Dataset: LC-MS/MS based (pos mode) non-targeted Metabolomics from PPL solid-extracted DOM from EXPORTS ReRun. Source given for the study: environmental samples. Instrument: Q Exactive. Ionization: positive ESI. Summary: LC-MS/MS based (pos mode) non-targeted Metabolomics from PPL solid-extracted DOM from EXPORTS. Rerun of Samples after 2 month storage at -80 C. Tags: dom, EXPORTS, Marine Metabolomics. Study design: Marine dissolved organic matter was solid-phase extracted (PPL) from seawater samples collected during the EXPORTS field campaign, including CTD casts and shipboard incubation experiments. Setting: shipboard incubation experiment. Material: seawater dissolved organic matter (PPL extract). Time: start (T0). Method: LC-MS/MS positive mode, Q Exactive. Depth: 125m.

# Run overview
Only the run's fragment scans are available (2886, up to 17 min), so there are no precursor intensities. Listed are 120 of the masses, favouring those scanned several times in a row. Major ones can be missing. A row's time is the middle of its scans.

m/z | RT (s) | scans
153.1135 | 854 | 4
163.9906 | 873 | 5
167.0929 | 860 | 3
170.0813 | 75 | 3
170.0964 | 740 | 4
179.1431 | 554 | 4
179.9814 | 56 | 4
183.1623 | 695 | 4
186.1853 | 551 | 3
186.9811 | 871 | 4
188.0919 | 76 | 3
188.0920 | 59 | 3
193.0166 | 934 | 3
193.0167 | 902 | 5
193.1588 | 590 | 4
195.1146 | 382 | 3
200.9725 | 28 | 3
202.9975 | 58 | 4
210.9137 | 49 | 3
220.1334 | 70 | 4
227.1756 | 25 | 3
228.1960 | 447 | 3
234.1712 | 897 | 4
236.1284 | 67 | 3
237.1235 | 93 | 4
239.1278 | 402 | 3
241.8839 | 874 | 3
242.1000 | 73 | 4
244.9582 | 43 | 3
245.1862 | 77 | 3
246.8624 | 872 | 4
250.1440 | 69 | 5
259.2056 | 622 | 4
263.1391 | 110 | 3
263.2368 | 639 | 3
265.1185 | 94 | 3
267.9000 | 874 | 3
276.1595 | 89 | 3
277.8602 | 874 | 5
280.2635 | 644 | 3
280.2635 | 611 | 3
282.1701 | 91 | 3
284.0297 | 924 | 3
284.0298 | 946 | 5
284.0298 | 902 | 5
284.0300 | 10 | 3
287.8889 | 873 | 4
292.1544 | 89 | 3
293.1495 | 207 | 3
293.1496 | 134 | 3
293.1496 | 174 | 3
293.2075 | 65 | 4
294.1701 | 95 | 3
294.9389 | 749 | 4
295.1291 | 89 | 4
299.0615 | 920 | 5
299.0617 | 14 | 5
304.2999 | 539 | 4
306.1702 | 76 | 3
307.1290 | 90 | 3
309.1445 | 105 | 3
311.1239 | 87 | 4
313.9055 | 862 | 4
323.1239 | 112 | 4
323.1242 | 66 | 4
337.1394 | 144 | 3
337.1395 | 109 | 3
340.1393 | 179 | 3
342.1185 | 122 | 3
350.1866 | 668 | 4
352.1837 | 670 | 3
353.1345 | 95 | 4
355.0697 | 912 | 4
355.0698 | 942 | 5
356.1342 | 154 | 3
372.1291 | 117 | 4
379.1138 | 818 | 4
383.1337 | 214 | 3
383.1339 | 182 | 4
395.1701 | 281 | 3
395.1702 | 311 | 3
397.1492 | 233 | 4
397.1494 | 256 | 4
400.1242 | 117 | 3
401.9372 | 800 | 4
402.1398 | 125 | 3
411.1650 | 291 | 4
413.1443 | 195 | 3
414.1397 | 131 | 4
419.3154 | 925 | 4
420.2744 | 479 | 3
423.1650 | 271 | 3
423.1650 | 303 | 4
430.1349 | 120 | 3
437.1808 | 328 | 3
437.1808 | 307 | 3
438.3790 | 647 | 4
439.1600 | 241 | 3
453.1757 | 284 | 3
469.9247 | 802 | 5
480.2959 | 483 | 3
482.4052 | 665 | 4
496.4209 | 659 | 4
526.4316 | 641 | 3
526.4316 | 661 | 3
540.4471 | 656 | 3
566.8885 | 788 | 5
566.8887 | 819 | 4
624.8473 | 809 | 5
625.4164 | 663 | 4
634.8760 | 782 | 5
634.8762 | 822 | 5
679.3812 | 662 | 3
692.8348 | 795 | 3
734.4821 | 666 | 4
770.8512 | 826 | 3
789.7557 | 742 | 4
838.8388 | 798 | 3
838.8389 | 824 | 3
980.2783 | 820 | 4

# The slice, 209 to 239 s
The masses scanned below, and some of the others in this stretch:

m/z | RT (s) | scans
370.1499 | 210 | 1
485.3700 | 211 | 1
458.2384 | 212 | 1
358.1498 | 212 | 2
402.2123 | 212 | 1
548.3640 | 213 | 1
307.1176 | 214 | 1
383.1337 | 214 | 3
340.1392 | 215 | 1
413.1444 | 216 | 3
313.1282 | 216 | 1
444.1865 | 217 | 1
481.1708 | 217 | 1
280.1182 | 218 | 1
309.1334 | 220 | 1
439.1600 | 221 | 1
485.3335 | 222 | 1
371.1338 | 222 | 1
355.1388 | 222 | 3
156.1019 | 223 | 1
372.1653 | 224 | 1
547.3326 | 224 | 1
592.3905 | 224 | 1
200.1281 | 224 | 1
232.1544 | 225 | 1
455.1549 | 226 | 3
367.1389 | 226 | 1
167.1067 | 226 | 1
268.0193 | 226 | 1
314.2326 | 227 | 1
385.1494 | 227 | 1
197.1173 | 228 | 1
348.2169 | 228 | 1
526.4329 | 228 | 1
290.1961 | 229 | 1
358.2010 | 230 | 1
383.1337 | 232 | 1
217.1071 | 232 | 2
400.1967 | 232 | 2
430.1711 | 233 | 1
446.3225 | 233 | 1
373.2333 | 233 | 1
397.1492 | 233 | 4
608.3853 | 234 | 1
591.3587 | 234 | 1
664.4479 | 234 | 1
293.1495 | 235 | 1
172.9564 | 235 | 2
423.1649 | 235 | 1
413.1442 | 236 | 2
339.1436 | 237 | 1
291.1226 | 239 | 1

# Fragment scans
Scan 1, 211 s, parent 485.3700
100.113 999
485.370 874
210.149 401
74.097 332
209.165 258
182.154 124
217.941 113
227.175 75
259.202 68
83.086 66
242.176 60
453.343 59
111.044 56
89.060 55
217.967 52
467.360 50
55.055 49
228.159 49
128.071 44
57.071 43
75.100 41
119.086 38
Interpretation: Ion C25H49N4O5+, likely [M+H]+ of C25H48N4O5; structure open.
Annotated peaks:
- 55.055 C4H7+
- 57.071 C4H9+
- 74.097 C4H12N+
- 83.086 C6H11+
- 100.113 C6H14N+
- 111.044 C6H7O2+
- 128.071 C6H10NO2+
- 182.154 C11H20NO+
- 209.165 C12H21N2O+
- 210.149 C12H20NO2+
- 227.175 C12H23N2O2+
- 242.176 C13H24NO3+
- 259.202 C13H27N2O3+
- 467.360 C25H47N4O4+
- 485.370 C25H49N4O5+ precursor

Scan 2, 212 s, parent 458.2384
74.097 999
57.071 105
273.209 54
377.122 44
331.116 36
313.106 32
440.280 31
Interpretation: Low-mass fragments fit 74.097 C4H12N+, 57.071 C4H9+.

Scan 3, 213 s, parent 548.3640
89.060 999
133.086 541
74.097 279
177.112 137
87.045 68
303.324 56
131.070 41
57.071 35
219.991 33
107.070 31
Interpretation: Ion formula C24H54NO12+; adduct and structure open.
Annotated peaks:
- 87.045 C4H7O2+
- 89.060 C4H9O2+
- 131.070 C6H11O3+
- 133.086 C6H13O3+
- 177.112 C8H17O4+

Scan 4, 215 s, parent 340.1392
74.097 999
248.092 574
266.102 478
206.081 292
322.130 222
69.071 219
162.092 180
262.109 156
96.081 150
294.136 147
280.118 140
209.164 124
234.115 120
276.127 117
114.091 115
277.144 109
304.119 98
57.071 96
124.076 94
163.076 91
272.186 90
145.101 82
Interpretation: Ion C16H22NO7+, likely [M+H]+ of C16H21NO7; structure open.
Annotated peaks:
- 57.071 C4H9+
- 69.071 C5H9+
- 74.097 C4H12N+
- 96.081 C6H10N+
- 114.091 C6H12NO+
- 124.076 C7H10NO+
- 145.101 C11H13+
- 162.092 C10H12NO+
- 163.076 C10H11O2+
- 206.081 C11H12NO3+
- 248.092 C13H14NO4+
- 262.109 C14H16NO4+
- 266.102 C13H16NO5+
- 280.118 C14H18NO5+
- 304.119 C16H18NO5+

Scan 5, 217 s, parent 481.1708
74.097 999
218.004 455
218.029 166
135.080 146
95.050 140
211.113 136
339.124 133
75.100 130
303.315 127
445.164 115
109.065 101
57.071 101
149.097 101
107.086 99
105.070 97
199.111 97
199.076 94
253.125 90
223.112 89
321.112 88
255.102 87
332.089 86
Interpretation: Low-mass fragments fit 149.097 C10H13O+, 135.080 C9H11O+, 109.065 C7H9O+, 107.086 C8H11+, 105.070 C8H9+, 95.050 C6H7O+, 74.097 C4H12N+, 57.071 C4H9+.

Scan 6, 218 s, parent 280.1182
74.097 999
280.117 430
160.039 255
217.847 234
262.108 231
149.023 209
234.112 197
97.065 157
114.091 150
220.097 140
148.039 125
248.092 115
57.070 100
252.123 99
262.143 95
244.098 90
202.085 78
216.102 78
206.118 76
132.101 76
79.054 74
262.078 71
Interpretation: Ion C14H18NO5+, likely [M+H]+ of C14H17NO5; structure open.
Annotated peaks:
- 57.070 C4H9+
- 74.097 C4H12N+
- 79.054 C6H7+
- 97.065 C6H9O+
- 114.091 C6H12NO+
- 132.101 C6H14NO2+
- 148.039 C8H6NO2+
- 149.023 C8H5O3+
- 160.039 C9H6NO2+
- 206.118 C12H16NO2+
- 216.102 C13H14NO2+
- 220.097 C12H14NO3+
- 244.098 C14H14NO3+
- 248.092 C13H14NO4+
- 252.123 C13H18NO4+
- 262.108 C14H16NO4+
- 280.117 C14H18NO5+ precursor
Structure candidates for C14H17NO5 [M+H]+, most likely first:
- 2-(5-carboxypentylcarbamoyl)benzoic acid, O=C(O)CCCCCNC(=O)c1ccccc1C(=O)O: 13%
- CCC(C)C(NC(=O)c1ccccc1C(=O)O)C(=O)O (in silico): 4%
- other: 83%

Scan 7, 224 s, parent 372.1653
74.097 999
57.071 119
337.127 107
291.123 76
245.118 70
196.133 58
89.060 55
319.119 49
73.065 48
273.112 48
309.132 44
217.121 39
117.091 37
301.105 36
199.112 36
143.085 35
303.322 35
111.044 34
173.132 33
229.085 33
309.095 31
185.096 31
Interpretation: Ion formula C17H26NO8+; adduct and structure open.
Annotated peaks:
- 57.071 C4H9+
- 73.065 C4H9O+
- 89.060 C4H9O2+
- 196.133 C11H18NO2+
- 245.118 C15H17O3+
- 291.123 C16H19O5+
- 319.119 C17H19O6+

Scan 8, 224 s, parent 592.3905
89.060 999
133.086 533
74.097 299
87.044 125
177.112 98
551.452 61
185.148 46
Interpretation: Ion formula probably C26H58NO13+.
Annotated peaks:
- 87.044 C4H7O2+
- 89.060 C4H9O2+
- 133.086 C6H13O3+
- 177.112 C8H17O4+

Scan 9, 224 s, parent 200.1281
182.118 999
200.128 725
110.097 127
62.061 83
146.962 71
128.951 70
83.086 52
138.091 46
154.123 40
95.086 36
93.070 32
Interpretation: Ion formula C10H18NO3+; adduct and structure open. May be an in-source fragment.
Annotated peaks:
- 62.061 C2H8NO+
- 83.086 C6H11+
- 110.097 C7H12N+
- 138.091 C8H12NO+
- 154.123 C9H16NO+
- 182.118 C10H16NO2+
- 200.128 C10H18NO3+ precursor

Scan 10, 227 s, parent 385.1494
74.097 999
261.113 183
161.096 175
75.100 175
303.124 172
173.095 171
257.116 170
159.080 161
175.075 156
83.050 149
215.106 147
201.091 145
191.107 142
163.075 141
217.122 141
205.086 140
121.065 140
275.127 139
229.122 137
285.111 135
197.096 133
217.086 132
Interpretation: Ion C18H25O9+, likely [M+H]+ of C18H24O9; structure open.
Annotated peaks:
- 83.050 C5H7O+
- 121.065 C8H9O+
- 159.080 C11H11O+
- 161.096 C11H13O+
- 163.075 C10H11O2+
- 175.075 C11H11O2+
- 191.107 C12H15O2+
- 201.091 C13H13O2+
- 205.086 C12H13O3+
- 217.086 C13H13O3+
- 261.113 C15H17O4+
- 303.124 C17H19O5+

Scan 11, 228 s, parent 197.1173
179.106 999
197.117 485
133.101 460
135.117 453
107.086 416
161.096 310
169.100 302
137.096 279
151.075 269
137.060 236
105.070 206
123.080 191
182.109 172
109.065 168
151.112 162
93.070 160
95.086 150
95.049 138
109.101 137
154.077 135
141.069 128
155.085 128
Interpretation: [M+H]+ of C11H16O3, probably Loliolide, CC1(C)CC(O)CC2(C)OC(=O)C=C12.
Annotated peaks:
- 93.070 C7H9+
- 95.049 C6H7O+
- 95.086 C7H11+
- 105.070 C8H9+
- 107.086 C8H11+
- 109.065 C7H9O+
- 109.101 C8H13+
- 123.080 C8H11O+
- 133.101 C10H13+
- 135.117 C10H15+
- 137.060 C8H9O2+
- 137.096 C9H13O+
- 151.112 C10H15O+
- 161.096 C11H13O+
- 179.106 C11H15O2+
- 197.117 C11H17O3+ precursor
Structure candidates for C11H16O3 [M+H]+, most likely first:
- Loliolide, CC1(C)CC(O)CC2(C)OC(=O)C=C12: 81%
- other: 19%

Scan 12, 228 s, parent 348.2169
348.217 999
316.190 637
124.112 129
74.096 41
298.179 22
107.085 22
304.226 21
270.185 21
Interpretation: Ion C20H30NO4+, likely [M+H]+ of C20H29NO4; structure open.

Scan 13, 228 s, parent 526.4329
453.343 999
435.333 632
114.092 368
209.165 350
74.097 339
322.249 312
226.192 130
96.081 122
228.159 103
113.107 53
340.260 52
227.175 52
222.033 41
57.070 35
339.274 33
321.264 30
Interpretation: Low-mass fragments fit 114.092 C6H12NO+, 113.107 C6H13N2+, 96.081 C6H10N+, 74.097 C4H12N+.

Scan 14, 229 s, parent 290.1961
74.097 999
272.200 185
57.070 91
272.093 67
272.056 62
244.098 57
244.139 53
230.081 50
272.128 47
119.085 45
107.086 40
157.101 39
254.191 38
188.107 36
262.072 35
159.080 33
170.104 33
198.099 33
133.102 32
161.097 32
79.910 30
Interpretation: Ion C14H28NO5+, likely [M+H]+ of C14H27NO5; structure open. A better scan would help confirm this.
Annotated peaks:
- 57.070 C4H9+
- 74.097 C4H12N+
- 119.085 C9H11+

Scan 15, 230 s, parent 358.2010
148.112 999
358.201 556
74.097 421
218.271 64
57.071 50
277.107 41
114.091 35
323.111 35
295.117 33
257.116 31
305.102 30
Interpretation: Ion formula probably C21H28NO4+.
Annotated peaks:
- 57.071 C4H9+
- 74.097 C4H12N+
- 148.112 C10H14N+
- 358.201 C21H28NO4+ precursor

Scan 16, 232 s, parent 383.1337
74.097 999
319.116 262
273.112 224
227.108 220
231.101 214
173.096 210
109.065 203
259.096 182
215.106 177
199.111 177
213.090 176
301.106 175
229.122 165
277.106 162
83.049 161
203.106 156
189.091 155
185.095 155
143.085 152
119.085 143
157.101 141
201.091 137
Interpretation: Ion C18H23O9+, likely [M+H]+ of C18H22O9; structure open.

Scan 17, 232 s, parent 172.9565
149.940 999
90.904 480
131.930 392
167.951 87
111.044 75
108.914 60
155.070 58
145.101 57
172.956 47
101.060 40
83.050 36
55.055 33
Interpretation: Likely inorganic or metal-containing ion.

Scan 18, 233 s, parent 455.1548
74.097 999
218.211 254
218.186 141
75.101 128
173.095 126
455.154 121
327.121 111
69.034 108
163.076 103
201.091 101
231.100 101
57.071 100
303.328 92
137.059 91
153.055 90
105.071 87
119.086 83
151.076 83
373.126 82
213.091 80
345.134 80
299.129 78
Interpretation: Low-mass fragments fit 153.055 C8H9O3+, 151.076 C9H11O2+, 119.086 C9H11+, 74.097 C4H12N+.

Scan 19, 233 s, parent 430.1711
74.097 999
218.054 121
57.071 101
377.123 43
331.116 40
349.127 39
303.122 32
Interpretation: Ion formula probably C19H28NO10+.
Annotated peaks:
- 57.071 C4H9+

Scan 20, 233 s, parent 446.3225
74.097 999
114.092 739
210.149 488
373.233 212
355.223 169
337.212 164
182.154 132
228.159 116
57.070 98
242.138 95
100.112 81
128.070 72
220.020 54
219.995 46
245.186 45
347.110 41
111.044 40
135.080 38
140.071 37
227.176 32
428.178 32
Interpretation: Tentatively O=C(O)CCCCCC(=O)NCCCCCCCCNC(=O)CCCCCC(=O)O or a related isomer (C22H40N2O6, [M+NH4]+).
Annotated peaks:
- 57.070 C4H9+
- 74.097 C4H12N+
- 100.112 C6H14N+
- 111.044 C6H7O2+
- 114.092 C6H12NO+
- 128.070 C6H10NO2+
- 182.154 C11H20NO+
- 210.149 C12H20NO2+
- 245.186 C12H25N2O3+

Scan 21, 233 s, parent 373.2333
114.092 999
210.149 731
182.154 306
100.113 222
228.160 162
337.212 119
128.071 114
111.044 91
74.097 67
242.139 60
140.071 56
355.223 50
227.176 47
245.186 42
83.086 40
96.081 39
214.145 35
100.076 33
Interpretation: Ion formula C18H33N2O6+; adduct and structure open.
Annotated peaks:
- 74.097 C4H12N+
- 100.113 C6H14N+
- 111.044 C6H7O2+
- 114.092 C6H12NO+
- 128.071 C6H10NO2+
- 140.071 C7H10NO2+
- 182.154 C11H20NO+
- 210.149 C12H20NO2+
- 227.176 C12H23N2O2+
- 228.160 C12H22NO3+
- 242.139 C12H20NO4+
- 245.186 C12H25N2O3+
- 355.223 C18H31N2O5+

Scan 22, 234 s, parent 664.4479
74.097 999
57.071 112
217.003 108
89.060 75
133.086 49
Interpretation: Low-mass fragments fit 89.060 C4H9O2+, 74.097 C4H12N+.

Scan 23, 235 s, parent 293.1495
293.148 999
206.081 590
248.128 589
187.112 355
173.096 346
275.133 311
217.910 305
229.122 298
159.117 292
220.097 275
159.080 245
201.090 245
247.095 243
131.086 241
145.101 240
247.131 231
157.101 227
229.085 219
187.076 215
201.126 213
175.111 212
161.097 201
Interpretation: Precursor loses CH3NO to 248.128. Low-mass fragments fit 173.096 C12H13O+, 159.117 C12H15+, 159.080 C11H11O+, 157.101 C12H13+, 145.101 C11H13+, 131.086 C10H11+.

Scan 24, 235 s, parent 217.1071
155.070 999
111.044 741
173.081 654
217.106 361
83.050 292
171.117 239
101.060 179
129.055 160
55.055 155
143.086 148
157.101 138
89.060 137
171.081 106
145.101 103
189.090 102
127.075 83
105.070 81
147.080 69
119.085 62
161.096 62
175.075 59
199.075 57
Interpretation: Ion C10H17O5+, likely [M+H]+ of C10H16O5; structure open.
Annotated peaks:
- 55.055 C4H7+
- 83.050 C5H7O+
- 89.060 C4H9O2+
- 101.060 C5H9O2+
- 105.070 C8H9+
- 111.044 C6H7O2+
- 119.085 C9H11+
- 127.075 C7H11O2+
- 129.055 C6H9O3+
- 155.070 C8H11O3+
- 173.081 C8H13O4+
- 217.106 C10H17O5+ precursor

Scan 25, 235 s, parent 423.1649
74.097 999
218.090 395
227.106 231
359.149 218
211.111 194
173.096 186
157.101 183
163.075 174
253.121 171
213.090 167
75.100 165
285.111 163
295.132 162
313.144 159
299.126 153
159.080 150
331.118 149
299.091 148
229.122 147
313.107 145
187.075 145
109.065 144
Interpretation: Ion formula probably C21H27O9+. A better scan would help confirm this.

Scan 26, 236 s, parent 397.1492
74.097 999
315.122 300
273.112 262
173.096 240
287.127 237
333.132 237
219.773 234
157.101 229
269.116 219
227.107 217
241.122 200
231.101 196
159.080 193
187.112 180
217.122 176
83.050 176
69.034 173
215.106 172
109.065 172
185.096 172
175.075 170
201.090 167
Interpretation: Ion C19H25O9+, likely [M+H]+ of C19H24O9; structure open.
Annotated peaks:
- 69.034 C4H5O+
- 83.050 C5H7O+
- 109.065 C7H9O+
- 157.101 C12H13+
- 159.080 C11H11O+
- 173.096 C12H13O+
- 175.075 C11H11O2+
- 185.096 C13H13O+
- 187.112 C13H15O+
- 217.122 C14H17O2+
- 227.107 C15H15O2+
- 273.112 C16H17O4+

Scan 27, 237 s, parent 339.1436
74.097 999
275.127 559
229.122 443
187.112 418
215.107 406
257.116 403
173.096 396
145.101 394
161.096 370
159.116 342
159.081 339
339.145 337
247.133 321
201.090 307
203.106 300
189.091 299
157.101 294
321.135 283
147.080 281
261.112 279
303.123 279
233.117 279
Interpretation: Ion C17H23O7+, likely [M+H]+ of C17H22O7; structure open.
Annotated peaks:
- 145.101 C11H13+
- 147.080 C10H11O+
- 157.101 C12H13+
- 159.081 C11H11O+
- 161.096 C11H13O+
- 173.096 C12H13O+
- 187.112 C13H15O+
- 189.091 C12H13O2+
- 215.107 C14H15O2+
- 229.122 C15H17O2+
- 233.117 C14H17O3+
- 247.133 C15H19O3+
- 303.123 C17H19O5+
- 339.145 C17H23O7+ precursor

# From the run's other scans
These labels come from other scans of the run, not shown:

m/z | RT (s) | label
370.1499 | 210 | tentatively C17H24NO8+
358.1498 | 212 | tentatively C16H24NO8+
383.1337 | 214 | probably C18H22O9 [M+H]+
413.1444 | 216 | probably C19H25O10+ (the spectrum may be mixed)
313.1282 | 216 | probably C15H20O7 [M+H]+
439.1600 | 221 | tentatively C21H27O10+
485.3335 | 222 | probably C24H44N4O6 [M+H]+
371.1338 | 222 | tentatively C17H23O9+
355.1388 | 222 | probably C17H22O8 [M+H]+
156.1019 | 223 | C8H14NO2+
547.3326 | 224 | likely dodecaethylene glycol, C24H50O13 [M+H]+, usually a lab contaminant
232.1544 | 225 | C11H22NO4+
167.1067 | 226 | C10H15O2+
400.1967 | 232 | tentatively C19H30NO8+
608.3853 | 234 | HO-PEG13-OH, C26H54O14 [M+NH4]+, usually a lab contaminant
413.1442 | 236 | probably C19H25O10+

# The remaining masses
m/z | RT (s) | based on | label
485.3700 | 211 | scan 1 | probably C25H48N4O5 [M+H]+
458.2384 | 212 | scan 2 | unassigned
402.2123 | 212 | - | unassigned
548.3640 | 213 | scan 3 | C24H54NO12+, in a PEG-type series, so probably a contaminant
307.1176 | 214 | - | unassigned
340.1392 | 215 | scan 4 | probably C16H21NO7 [M+H]+
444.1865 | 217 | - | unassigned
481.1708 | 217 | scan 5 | unassigned
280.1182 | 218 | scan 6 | probably C14H17NO5 [M+H]+
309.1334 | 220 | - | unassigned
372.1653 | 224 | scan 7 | C17H26NO8+
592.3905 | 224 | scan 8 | tentatively C26H58NO13+, in a PEG-type series, so probably a contaminant
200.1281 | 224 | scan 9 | C10H18NO3+
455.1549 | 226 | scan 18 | unassigned
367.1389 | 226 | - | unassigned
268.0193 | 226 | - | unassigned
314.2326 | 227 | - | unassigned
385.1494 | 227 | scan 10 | probably C18H24O9 [M+H]+
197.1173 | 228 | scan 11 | likely Loliolide, C11H16O3 [M+H]+
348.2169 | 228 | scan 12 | probably C20H29NO4 [M+H]+
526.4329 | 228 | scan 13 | unassigned
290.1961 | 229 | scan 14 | probably C14H27NO5 [M+H]+
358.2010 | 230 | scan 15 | tentatively C21H28NO4+
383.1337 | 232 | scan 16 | probably C18H22O9 [M+H]+
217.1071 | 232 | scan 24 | probably C10H16O5 [M+H]+
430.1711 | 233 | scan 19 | tentatively C19H28NO10+
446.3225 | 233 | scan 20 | tentatively O=C(O)CCCCCC(=O)NCCCCCCCCNC(=O)CCCCCC(=O)O or an isomer, C22H40N2O6 [M+NH4]+
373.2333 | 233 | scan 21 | C18H33N2O6+
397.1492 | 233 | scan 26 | probably C19H24O9 [M+H]+
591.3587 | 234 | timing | probably [M+H]+ of the molecule that gives 608.3853 (HO-PEG13-OH), usually a lab contaminant
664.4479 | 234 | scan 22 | unassigned
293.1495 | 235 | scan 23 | unassigned
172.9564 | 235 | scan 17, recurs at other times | probably an inorganic or metal-containing ion (perhaps background, or a peak's tail)
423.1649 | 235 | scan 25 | tentatively C21H27O9+
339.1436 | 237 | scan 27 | probably C17H22O7 [M+H]+
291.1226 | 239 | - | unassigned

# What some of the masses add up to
- At 234 s, 2 masses probably come from one molecule, HO-PEG13-OH (C26H54O14), usually a lab contaminant: 608.3853 [M+NH4]+ and 591.3587 [M+H]+.